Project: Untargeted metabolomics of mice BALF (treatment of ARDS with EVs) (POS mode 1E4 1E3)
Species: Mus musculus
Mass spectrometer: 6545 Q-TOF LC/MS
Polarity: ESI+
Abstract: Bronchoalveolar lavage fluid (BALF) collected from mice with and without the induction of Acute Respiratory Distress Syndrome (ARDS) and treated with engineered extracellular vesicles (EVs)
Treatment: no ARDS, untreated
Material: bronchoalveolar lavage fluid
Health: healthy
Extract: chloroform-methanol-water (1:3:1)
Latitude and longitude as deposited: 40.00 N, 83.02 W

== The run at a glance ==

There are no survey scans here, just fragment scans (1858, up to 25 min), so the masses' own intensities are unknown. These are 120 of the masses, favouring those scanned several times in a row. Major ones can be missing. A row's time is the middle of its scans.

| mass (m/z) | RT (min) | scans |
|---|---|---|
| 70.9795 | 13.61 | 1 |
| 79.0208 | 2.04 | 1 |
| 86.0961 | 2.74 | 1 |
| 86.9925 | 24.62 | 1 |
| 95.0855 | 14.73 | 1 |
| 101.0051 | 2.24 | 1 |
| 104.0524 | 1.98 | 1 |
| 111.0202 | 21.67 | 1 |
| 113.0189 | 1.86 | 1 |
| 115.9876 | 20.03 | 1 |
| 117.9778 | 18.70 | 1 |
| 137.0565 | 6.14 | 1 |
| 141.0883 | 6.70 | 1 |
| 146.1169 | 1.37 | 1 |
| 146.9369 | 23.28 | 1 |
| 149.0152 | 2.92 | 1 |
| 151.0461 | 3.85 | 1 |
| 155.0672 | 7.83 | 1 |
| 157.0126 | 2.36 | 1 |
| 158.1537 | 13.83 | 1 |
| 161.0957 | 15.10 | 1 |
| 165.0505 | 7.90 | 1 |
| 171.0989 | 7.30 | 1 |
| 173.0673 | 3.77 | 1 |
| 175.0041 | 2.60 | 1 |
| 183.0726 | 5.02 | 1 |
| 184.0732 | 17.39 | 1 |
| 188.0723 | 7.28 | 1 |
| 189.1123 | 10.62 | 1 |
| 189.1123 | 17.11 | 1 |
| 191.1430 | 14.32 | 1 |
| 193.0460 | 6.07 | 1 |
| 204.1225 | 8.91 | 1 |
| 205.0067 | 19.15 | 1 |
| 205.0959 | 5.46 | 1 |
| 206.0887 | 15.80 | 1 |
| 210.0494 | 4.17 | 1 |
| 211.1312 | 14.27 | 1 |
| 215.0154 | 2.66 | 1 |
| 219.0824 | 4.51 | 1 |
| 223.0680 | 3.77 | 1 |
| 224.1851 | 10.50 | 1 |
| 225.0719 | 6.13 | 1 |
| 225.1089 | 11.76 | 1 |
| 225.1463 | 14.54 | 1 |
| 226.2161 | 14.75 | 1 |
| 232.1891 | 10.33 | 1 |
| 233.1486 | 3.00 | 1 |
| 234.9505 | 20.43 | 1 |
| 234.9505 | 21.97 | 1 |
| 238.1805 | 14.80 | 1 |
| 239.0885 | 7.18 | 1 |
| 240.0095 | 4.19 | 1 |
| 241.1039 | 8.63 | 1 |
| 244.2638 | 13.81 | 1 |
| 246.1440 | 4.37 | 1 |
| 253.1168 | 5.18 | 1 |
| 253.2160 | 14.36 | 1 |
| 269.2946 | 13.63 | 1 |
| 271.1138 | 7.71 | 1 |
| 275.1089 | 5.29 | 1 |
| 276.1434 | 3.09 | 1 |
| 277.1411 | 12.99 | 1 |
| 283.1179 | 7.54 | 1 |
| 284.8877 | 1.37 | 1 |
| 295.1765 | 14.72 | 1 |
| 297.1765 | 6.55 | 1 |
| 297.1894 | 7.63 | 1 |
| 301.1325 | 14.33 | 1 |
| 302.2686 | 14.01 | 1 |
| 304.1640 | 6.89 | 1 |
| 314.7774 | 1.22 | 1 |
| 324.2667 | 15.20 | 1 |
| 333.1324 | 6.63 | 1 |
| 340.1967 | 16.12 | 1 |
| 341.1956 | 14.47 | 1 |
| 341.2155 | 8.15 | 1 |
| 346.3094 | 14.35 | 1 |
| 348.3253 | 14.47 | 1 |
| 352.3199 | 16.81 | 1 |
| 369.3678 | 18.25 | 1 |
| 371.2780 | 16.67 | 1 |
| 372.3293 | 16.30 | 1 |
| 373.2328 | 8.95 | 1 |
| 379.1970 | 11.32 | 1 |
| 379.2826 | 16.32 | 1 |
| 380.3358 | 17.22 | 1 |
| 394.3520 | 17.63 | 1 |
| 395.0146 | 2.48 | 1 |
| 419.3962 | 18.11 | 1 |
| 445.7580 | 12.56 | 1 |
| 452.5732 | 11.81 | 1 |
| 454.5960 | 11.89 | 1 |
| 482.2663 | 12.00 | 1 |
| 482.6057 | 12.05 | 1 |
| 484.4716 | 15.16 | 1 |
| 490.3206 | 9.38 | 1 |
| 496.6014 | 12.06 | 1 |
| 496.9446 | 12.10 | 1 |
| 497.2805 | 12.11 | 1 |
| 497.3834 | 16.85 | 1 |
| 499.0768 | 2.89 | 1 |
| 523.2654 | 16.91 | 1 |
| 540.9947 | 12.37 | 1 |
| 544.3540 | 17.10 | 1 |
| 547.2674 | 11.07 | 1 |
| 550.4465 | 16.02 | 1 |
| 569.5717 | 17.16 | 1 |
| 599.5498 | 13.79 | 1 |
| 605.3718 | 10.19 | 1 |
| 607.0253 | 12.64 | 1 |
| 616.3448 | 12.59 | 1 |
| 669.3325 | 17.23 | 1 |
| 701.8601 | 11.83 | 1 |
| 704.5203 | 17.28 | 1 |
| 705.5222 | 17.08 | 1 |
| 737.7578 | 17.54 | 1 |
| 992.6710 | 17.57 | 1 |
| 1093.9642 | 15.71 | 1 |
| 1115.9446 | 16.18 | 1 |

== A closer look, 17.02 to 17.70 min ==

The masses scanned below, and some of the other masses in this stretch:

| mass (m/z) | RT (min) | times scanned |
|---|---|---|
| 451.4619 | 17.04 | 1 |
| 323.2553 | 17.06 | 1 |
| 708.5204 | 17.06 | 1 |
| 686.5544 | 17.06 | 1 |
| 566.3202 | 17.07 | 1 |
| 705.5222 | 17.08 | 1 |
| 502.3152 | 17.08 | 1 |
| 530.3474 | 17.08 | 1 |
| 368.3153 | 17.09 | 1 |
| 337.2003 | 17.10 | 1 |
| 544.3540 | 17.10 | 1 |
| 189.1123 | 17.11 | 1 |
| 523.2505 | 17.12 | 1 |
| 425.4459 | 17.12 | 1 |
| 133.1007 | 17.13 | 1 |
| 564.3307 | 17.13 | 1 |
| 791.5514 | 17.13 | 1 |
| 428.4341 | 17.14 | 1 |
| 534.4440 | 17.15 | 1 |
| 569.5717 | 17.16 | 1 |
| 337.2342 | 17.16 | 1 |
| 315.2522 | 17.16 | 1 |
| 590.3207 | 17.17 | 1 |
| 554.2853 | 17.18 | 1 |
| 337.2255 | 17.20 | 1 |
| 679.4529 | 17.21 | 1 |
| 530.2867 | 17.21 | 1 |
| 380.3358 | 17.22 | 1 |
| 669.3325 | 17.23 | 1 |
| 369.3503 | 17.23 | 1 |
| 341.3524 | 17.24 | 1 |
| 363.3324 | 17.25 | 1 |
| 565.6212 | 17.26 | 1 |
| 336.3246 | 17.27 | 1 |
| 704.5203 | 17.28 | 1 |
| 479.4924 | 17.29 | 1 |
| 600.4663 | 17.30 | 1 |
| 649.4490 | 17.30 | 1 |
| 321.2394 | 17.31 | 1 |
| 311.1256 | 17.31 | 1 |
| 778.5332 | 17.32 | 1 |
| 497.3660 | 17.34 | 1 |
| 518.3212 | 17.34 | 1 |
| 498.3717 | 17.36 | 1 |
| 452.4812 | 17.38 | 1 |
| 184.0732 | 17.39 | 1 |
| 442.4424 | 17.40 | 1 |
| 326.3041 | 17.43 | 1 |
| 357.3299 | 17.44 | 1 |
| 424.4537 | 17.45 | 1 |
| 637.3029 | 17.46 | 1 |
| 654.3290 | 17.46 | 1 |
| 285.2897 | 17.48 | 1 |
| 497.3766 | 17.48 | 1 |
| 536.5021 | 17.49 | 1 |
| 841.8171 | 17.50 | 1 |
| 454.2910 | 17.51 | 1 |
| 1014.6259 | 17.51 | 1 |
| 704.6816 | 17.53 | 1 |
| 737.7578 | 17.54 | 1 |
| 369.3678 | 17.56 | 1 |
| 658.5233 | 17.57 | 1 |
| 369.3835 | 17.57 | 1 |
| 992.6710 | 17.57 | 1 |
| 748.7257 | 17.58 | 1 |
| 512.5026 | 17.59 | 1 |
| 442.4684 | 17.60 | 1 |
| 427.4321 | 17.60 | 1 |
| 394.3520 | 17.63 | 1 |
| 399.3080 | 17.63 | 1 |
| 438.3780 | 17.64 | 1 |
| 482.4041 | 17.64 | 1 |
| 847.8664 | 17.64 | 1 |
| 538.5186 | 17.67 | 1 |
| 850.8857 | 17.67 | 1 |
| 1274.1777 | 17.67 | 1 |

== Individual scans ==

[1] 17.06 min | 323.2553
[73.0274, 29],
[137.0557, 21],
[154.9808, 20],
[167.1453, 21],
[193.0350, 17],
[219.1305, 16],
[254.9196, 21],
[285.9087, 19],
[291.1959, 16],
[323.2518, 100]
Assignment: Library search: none. No confident formula.

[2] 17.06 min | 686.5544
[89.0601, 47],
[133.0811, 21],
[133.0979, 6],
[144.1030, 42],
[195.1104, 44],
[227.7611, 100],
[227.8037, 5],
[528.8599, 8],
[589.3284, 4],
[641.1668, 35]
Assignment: Composition C39H76NO8+; not identified further. This scan alone may not settle the call.

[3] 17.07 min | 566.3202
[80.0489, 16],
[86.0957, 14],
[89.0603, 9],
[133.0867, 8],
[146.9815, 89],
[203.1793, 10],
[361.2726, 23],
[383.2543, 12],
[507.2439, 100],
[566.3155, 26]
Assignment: Likely the lipid LPC 20:4 (C28H50NO7P, [M+Na]+).
Assigned peaks:
  80.0489 C5H6N+
  86.0957 C5H12N+
  146.9815 C2H5NaO4P+
  203.1793 C15H23+
  507.2439 C25H41NaO7P+ (loss of C3H9N)
  566.3155 precursor

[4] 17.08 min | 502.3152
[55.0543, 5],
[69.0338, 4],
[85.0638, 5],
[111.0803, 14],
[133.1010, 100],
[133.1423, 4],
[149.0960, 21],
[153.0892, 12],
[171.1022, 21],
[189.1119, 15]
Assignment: Likely CCCc1ccc(C2OC(C(O)CO)C3OC(c4ccc(CCC)cc4)OC(CCC)C3O2)cc1 (C29H40O6, [M+NH4]+).
Candidates for C29H40O6 [M+NH4]+, with the chance of each:
  CCCc1ccc(C2OC(C(O)CO)C3OC(c4ccc(CCC)cc4)OC(CCC)C3O2)cc1: 79%
  other: 21%
Assigned peaks:
  55.0543 C4H7+
  69.0338 C4H5O+
  85.0638 C5H9O+
  111.0803 C7H11O+
  133.1010 C10H13+
  149.0960 C10H13O+
  153.0892 C9H13O2+
  171.1022 C9H15O3+
  189.1119 C9H17O4+

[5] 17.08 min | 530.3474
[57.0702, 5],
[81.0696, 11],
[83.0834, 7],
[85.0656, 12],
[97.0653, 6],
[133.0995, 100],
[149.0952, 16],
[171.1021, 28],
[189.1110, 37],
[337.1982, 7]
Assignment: Likely formula C31H44O6 ([M+NH4]+, ion C31H48NO6+).
Assigned peaks:
  57.0702 C4H9+
  81.0696 C6H9+
  85.0656 C5H9O+
  97.0653 C6H9O+
  133.0995 C10H13+
  149.0952 C10H13O+
  171.1021 C9H15O3+
  189.1110 C9H17O4+
  337.1982 C19H29O5+

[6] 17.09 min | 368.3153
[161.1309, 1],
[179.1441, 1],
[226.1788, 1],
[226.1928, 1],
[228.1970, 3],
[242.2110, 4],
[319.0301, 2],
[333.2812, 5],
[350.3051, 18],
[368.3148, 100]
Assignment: Likely formula C22H41NO3 ([M+H]+, ion C22H42NO3+).
Assigned peaks:
  161.1309 C12H17+
  226.1788 C13H24NO2+
  242.2110 C14H28NO2+
  350.3051 C22H40NO2+ (loss of H2O)
  368.3148 precursor

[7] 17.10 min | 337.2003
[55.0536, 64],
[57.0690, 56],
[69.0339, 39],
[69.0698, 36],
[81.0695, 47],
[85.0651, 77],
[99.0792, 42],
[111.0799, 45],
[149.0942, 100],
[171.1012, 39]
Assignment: Likely formula C19H28O5 ([M+H]+, ion C19H29O5+).
Assigned peaks:
  55.0536 C4H7+
  57.0690 C4H9+
  69.0339 C4H5O+
  69.0698 C5H9+
  81.0695 C6H9+
  85.0651 C5H9O+
  99.0792 C6H11O+
  111.0799 C7H11O+
  171.1012 C9H15O3+

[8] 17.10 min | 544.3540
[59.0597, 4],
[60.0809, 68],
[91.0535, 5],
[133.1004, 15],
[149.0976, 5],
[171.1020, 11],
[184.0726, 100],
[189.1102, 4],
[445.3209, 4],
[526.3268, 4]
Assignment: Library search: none. No confident formula.

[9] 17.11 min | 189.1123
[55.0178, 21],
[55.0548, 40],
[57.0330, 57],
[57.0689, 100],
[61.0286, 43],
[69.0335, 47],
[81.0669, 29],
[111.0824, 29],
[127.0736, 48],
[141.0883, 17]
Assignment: Composition C9H17O4+; not identified further. May be an in-source fragment.
Assigned peaks:
  55.0178 C3H3O+
  55.0548 C4H7+
  57.0330 C3H5O+
  57.0689 C4H9+
  61.0286 C2H5O2+
  69.0335 C4H5O+

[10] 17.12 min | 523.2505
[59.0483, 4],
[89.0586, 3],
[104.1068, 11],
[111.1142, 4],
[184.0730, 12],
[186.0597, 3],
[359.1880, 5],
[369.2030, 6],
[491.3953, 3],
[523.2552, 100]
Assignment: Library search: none. No confident formula.

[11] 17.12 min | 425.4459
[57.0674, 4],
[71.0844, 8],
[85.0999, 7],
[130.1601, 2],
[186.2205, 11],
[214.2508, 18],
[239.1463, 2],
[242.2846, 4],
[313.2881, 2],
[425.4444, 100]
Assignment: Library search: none. Candidate ion formulas, none certain: C27H57N2O+ 0.21.

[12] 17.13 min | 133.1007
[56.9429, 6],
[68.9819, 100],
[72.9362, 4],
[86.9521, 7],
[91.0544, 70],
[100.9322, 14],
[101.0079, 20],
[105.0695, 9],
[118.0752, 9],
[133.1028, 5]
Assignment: Tentative composition C10H13+. May be an in-source fragment. Much of the strong signal is not assigned to this ion.

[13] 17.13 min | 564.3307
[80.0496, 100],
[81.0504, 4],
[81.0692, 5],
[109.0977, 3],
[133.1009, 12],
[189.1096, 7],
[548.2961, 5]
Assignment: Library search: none. No confident formula.

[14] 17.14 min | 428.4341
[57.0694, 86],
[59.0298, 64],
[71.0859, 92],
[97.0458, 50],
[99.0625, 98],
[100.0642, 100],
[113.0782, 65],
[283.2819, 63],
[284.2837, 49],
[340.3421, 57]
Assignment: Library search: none. No confident formula.

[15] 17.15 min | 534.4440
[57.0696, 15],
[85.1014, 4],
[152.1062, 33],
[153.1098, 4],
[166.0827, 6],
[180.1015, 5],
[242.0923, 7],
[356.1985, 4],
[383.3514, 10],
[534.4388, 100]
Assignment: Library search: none. No confident formula.

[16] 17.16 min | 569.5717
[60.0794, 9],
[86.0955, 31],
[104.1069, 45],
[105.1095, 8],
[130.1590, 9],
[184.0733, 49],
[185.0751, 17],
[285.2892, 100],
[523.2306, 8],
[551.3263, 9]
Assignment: The ion at 285.2892 would be the monomer if this is a proton-bound dimer. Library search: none. No confident formula.

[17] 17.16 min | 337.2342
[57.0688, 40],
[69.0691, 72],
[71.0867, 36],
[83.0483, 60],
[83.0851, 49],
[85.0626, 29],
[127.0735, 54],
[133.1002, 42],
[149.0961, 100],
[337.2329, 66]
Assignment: Likely formula C18H34O4 ([M+Na]+, ion C18H34NaO4+). This ion alone may not settle the call.
Assigned peaks:
  57.0688 C4H9+
  69.0691 C5H9+
  83.0483 C5H7O+
  83.0851 C6H11+
  127.0735 C5H12NaO2+
  133.1002 C10H13+
  149.0961 C10H13O+
  337.2329 precursor

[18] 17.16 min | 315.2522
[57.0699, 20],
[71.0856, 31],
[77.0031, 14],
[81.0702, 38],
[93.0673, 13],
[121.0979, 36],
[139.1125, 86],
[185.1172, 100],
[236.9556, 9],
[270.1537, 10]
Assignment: Elutes with scan 17, and the two masses fit one molecule, C18H34O4, as [M+Na]+ there and [M+H]+ here. So this ion is probably C18H35O4+.
Candidates for C18H34O4 [M+H]+, with the chance of each:
  Dibutyl sebacate, CCCCOC(=O)CCCCCCCCC(=O)OCCCC: 26%
  10-octoxy-10-oxodecanoic acid, CCCCCCCCOC(=O)CCCCCCCCC(=O)O: 6%
  other: 68%
Assigned peaks:
  57.0699 C4H9+
  71.0856 C5H11+
  81.0702 C6H9+
  185.1172 C10H17O3+

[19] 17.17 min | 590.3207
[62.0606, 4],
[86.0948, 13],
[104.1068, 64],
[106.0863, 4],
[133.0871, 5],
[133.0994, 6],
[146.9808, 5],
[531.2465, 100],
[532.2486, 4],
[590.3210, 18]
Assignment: Tentatively the lipid LPC 22:6 (C30H50NO7P, [M+Na]+).
Assigned peaks:
  104.1068 C5H14NO+
  146.9808 C2H5NaO4P+
  531.2465 C27H41NaO7P+ (loss of C3H9N)
  590.3210 precursor

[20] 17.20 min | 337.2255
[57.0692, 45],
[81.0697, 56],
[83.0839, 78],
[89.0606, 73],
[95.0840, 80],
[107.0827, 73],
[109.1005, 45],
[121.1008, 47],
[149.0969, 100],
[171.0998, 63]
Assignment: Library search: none. No confident formula.

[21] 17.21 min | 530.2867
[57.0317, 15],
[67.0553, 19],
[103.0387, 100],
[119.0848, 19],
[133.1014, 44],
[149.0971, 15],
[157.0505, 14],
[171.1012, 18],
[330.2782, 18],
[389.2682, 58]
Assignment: Tentative composition C26H45NO8P+.
Assigned peaks:
  103.0387 C4H7O3+
  119.0848 C9H11+
  133.1014 C10H13+
  157.0505 C10H7NO+•
  171.1012 C9H15O3+
  330.2782 C22H36NO+
  389.2682 C24H37O4+

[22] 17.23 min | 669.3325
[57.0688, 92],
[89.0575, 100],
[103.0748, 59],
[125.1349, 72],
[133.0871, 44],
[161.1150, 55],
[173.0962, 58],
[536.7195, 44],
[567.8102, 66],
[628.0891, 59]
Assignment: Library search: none. No confident formula.

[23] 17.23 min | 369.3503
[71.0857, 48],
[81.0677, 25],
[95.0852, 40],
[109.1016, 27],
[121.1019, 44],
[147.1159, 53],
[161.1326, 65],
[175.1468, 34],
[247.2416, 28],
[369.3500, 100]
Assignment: Composition C27H45+; not identified further.
Assigned peaks:
  71.0857 C5H11+
  95.0852 C7H11+
  109.1016 C8H13+
  121.1019 C9H13+
  147.1159 C11H15+
  161.1326 C12H17+
  175.1468 C13H19+
  247.2416 C18H31+
  369.3500 precursor

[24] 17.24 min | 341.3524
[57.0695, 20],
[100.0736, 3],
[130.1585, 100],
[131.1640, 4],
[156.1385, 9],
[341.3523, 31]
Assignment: Likely formula C21H44N2O ([M+H]+, ion C21H45N2O+).
Candidates for C21H44N2O [M+H]+, with the chance of each:
  1,1-dibutyl-3-dodecylurea, CCCCCCCCCCCCNC(=O)N(CCCC)CCCC: 48%
  other: 52%
Assigned peaks:
  57.0695 C4H9+
  130.1585 C8H20N+
  156.1385 C9H18NO+
  341.3523 precursor

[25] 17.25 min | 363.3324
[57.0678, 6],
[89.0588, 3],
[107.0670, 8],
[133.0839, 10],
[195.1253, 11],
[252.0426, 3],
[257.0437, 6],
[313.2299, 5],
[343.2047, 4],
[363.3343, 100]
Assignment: Comes out with scan 24, and the two masses fit one molecule, C21H44N2O, as [M+H]+ there and [M+Na]+ here. So this ion is probably C21H44N2NaO+.

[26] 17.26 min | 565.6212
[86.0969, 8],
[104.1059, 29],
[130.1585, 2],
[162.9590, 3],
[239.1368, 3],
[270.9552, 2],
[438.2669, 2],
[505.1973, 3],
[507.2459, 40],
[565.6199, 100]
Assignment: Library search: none. No confident formula.

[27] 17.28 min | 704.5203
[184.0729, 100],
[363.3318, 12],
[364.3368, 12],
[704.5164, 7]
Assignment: Lipid: PC 30:1 (C38H74NO8P, [M+H]+).
Assigned peaks:
  184.0729 C5H15NO4P+
  704.5164 precursor

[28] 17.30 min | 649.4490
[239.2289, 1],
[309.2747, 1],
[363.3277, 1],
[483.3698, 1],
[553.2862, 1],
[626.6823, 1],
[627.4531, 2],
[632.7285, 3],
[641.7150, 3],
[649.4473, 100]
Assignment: Composition C32H66NaO11+; not identified further. This ion alone may not settle the call.

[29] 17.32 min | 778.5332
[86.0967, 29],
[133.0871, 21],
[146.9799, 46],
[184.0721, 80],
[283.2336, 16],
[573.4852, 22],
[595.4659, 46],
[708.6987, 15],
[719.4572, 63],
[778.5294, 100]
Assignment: Tentative composition C42H78NNaO8P+. Class: Glycerophospholipids.
Assigned peaks:
  86.0967 C5H12N+
  719.4572 C39H69NaO8P+ (loss of C3H9N)
  778.5294 precursor

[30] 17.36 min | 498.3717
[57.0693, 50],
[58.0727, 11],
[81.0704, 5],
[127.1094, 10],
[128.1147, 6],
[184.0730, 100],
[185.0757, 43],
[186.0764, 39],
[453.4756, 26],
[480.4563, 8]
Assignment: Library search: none. No confident formula.

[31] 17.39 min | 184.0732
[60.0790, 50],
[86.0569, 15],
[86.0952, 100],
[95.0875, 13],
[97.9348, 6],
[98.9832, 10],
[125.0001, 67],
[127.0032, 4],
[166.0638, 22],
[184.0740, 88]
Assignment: Tentative composition C5H15NO4P+. The call may need more than this one scan.
Assigned peaks:
  86.0952 C5H12N+ (loss of H3PO4)
  98.9832 H4O4P+ (loss of C5H11N)
  125.0001 C2H6O4P+ (loss of C3H9N)
  184.0740 precursor

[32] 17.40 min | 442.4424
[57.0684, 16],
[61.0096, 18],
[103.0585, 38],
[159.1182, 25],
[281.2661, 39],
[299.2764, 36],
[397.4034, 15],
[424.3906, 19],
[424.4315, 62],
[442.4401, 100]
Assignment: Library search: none. No confident formula. Mass differences fit H2O to 424.4315.

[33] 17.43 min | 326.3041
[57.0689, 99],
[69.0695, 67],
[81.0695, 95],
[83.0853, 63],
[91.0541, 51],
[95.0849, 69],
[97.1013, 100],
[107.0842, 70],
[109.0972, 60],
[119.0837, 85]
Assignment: Likely formula C20H39NO2 ([M+H]+, ion C20H40NO2+).
Assigned peaks:
  57.0689 C4H9+
  69.0695 C5H9+
  81.0695 C6H9+
  83.0853 C6H11+
  91.0541 C7H7+
  95.0849 C7H11+
  97.1013 C7H13+
  107.0842 C8H11+

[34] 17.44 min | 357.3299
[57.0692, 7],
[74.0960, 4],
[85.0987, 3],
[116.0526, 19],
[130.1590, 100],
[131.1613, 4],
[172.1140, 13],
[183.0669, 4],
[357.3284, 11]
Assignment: Likely formula C21H44N2S ([M+H]+, ion C21H45N2S+).
Candidates for C21H44N2S [M+H]+, with the chance of each:
  CCCCCCCCCCCCNC(=S)N(CCCC)CCCC (in silico): 22%
  other: 78%
Assigned peaks:
  57.0692 C4H9+
  116.0526 C5H10NS+
  130.1590 C8H20N+
  172.1140 C9H18NS+
  357.3284 precursor

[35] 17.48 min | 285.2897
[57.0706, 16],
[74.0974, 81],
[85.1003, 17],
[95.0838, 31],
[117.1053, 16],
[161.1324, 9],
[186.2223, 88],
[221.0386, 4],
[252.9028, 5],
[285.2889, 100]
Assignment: Likely formula C17H36N2O ([M+H]+, ion C17H37N2O+).
Candidates for C17H36N2O [M+H]+, with the chance of each:
  1-butyl-3-dodecylurea, CCCCCCCCCCCCNC(=O)NCCCC: 19%
  other: 81%
Assigned peaks:
  57.0706 C4H9+
  74.0974 C4H12N+
  85.1003 C6H13+
  186.2223 C12H28N+ (loss of C5H9NO)
  285.2889 precursor

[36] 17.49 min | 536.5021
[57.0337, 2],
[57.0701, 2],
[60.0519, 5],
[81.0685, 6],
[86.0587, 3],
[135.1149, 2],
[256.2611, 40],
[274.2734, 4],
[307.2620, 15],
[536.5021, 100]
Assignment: Composition C34H66NO3+; not identified further.
Candidates for C34H65NO3 [M+H]+, with the chance of each:
  CCCCCC=CCC=CCCCCCCCC(=O)OCCN(CCO)CCCCCCCCCCCC (in silico): 16%
  other: 84%
Assigned peaks:
  57.0337 C3H5O+
  57.0701 C4H9+
  81.0685 C6H9+
  86.0587 C4H8NO+
  256.2611 C16H34NO+
  274.2734 C16H36NO2+
  307.2620 C20H35O2+
  536.5021 precursor

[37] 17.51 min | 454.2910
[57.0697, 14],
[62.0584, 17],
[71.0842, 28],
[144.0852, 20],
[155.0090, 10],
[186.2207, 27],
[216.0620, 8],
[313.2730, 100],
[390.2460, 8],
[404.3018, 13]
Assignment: LPE 16:0, C21H44NO7P, [M+H]+; lysophosphatidylethanolamine by its class-specific fragments. Branching and the place of the chain on the backbone are not determined.
Assigned peaks:
  57.0697 C4H9+
  71.0842 C5H11+
  155.0090 C3H8O5P+
  186.2207 C12H28N+
  216.0620 C5H15NO6P+
  313.2730 C19H37O3+

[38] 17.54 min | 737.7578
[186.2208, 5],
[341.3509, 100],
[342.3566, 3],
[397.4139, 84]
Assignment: Tentative composition C46H97N4O2+. This scan alone may not settle the call.
Assigned peaks:
  186.2208 C12H28N+
  341.3509 C21H45N2O+
  397.4139 C25H53N2O+

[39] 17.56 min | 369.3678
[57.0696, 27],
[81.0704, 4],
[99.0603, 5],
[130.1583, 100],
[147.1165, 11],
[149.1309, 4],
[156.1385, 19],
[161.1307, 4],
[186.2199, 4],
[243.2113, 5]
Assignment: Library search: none. No confident formula.

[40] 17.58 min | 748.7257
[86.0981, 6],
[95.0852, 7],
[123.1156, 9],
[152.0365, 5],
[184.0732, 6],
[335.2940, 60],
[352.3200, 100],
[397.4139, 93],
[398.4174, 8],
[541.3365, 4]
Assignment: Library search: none. Candidate ion formulas, none certain: C47H94N3O3+ 0.43.

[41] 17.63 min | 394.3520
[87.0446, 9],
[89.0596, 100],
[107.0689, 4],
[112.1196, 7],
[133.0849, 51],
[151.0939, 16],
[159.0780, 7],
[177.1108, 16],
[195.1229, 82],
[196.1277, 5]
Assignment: Likely formula C21H44O5 ([M+NH4]+, ion C21H48NO5+).
Candidates for C21H44O5 [M+NH4]+, with the chance of each:
  2-[2-[2-(2-tridecoxyethoxy)ethoxy]ethoxy]ethanol, CCCCCCCCCCCCCOCCOCCOCCOCCO: 13%
  2-[2-[2-(2-tridecan-7-yloxyethoxy)ethoxy]ethoxy]ethanol, CCCCCCC(CCCCCC)OCCOCCOCCOCCO: 6%
  CCCCCCCCCCCC(C)OCCOCCOCCOCCO (in silico): 4%
  other: 77%
Assigned peaks:
  87.0446 C4H7O2+
  195.1229 C8H19O5+

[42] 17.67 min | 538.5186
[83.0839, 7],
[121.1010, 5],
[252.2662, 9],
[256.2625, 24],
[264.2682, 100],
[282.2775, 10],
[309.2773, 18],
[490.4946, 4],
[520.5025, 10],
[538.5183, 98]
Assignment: ceramide; Cer 18:1;O2/16:0; C34H67NO3; [M+H]+.
Assigned peaks:
  121.1010 C9H13+
  252.2662 C17H34N+
  256.2625 C16H34NO+
  264.2682 C18H34N+
  282.2775 C18H36NO+
  309.2773 C20H37O2+
  490.4946 C33H64NO+ (loss of CH4O2)
  538.5183 precursor

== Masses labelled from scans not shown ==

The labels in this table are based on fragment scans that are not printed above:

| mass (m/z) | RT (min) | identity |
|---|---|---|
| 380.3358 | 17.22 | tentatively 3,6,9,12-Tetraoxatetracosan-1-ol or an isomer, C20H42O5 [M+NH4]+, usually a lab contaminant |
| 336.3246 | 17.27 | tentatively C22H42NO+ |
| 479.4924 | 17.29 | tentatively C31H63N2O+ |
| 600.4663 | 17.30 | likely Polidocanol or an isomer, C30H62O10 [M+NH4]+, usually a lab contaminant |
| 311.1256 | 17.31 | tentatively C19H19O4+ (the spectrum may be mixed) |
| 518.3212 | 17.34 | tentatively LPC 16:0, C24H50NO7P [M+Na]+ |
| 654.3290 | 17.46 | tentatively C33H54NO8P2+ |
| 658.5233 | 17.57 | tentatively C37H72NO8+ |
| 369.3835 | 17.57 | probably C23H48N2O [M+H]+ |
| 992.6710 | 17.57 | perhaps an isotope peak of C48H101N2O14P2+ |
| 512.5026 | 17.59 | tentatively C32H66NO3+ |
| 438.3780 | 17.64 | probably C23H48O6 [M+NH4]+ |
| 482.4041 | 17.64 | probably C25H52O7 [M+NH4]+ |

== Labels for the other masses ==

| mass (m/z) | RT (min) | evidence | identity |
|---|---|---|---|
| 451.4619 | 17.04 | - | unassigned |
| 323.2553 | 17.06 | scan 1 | unassigned |
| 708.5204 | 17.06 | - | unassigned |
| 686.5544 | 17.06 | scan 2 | probably C39H76NO8+ |
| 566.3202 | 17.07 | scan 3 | likely LPC 20:4, C28H50NO7P [M+Na]+ |
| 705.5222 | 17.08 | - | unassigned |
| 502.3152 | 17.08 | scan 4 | likely CCCc1ccc(C2OC(C(O)CO)C3OC(c4ccc(CCC)cc4)OC(CCC)C3O2)cc1, C29H40O6 [M+NH4]+ |
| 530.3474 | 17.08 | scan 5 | probably C31H44O6 [M+NH4]+ |
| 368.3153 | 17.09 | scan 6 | probably C22H41NO3 [M+H]+ |
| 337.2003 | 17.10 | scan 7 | probably C19H28O5 [M+H]+ |
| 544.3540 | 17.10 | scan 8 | unassigned |
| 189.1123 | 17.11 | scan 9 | C9H17O4+ |
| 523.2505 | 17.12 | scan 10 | unassigned |
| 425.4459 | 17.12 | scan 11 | unassigned |
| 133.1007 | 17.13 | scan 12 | tentatively C10H13+ (the spectrum may be mixed) |
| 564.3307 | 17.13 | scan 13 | unassigned |
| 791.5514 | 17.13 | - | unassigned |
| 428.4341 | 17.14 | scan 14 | unassigned |
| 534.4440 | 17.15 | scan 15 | unassigned |
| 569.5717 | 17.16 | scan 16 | unassigned |
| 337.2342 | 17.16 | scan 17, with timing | probably [M+Na]+ of the molecule that gives 315.2522 (C18H34O4) |
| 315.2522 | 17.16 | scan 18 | probably C18H34O4 [M+H]+ |
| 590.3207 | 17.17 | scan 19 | tentatively LPC 22:6, C30H50NO7P [M+Na]+ |
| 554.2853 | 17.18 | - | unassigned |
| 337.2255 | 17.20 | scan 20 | unassigned |
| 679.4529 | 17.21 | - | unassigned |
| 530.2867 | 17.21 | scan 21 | tentatively C26H45NO8P+ |
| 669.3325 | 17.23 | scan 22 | unassigned |
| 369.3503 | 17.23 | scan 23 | C27H45+ |
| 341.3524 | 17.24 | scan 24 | probably C21H44N2O [M+H]+ |
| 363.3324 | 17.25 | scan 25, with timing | probably [M+Na]+ of the molecule that gives 341.3524 (C21H44N2O) |
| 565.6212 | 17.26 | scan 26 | unassigned |
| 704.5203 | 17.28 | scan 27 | PC 30:1, C38H74NO8P [M+H]+ |
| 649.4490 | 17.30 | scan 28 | probably C32H66NaO11+ |
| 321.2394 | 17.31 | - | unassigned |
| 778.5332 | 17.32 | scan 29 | tentatively C42H78NNaO8P+ |
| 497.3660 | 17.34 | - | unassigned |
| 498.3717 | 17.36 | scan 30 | unassigned |
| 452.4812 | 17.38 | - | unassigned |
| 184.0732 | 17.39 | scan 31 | tentatively C5H15NO4P+ |
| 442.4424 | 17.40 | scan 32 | unassigned |
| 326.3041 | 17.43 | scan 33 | probably C20H39NO2 [M+H]+ |
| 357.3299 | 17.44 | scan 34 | probably C21H44N2S [M+H]+ |
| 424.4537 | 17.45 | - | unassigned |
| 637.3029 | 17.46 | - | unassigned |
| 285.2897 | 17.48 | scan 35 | probably C17H36N2O [M+H]+ |
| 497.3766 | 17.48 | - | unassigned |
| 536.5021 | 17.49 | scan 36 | C34H66NO3+ |
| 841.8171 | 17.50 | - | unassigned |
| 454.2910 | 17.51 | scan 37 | LPE 16:0, C21H44NO7P [M+H]+ |
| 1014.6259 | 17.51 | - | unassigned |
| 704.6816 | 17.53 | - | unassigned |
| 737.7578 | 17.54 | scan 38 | tentatively C46H97N4O2+ |
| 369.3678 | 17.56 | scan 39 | unassigned |
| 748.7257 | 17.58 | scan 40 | unassigned |
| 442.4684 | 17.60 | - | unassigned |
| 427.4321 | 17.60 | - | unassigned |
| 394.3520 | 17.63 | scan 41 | probably C21H44O5 [M+NH4]+ |
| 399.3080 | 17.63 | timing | probably [M+Na]+ of the molecule that gives 394.3520 (C21H44O5) |
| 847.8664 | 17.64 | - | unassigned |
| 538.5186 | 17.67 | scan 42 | Cer 18:1;O2/16:0, C34H67NO3 [M+H]+ |
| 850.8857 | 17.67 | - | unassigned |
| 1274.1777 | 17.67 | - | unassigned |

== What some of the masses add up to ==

- At 17.16 min, 2 masses probably come from one molecule, C18H34O4: 315.2522 [M+H]+ and 337.2342 [M+Na]+.
- At 17.24 min, 2 masses probably come from one molecule, C21H44N2O: 341.3524 [M+H]+ and 363.3324 [M+Na]+.
- At 17.63 min, 2 masses probably come from one molecule, C21H44O5: 394.3520 [M+NH4]+ and 399.3080 [M+Na]+.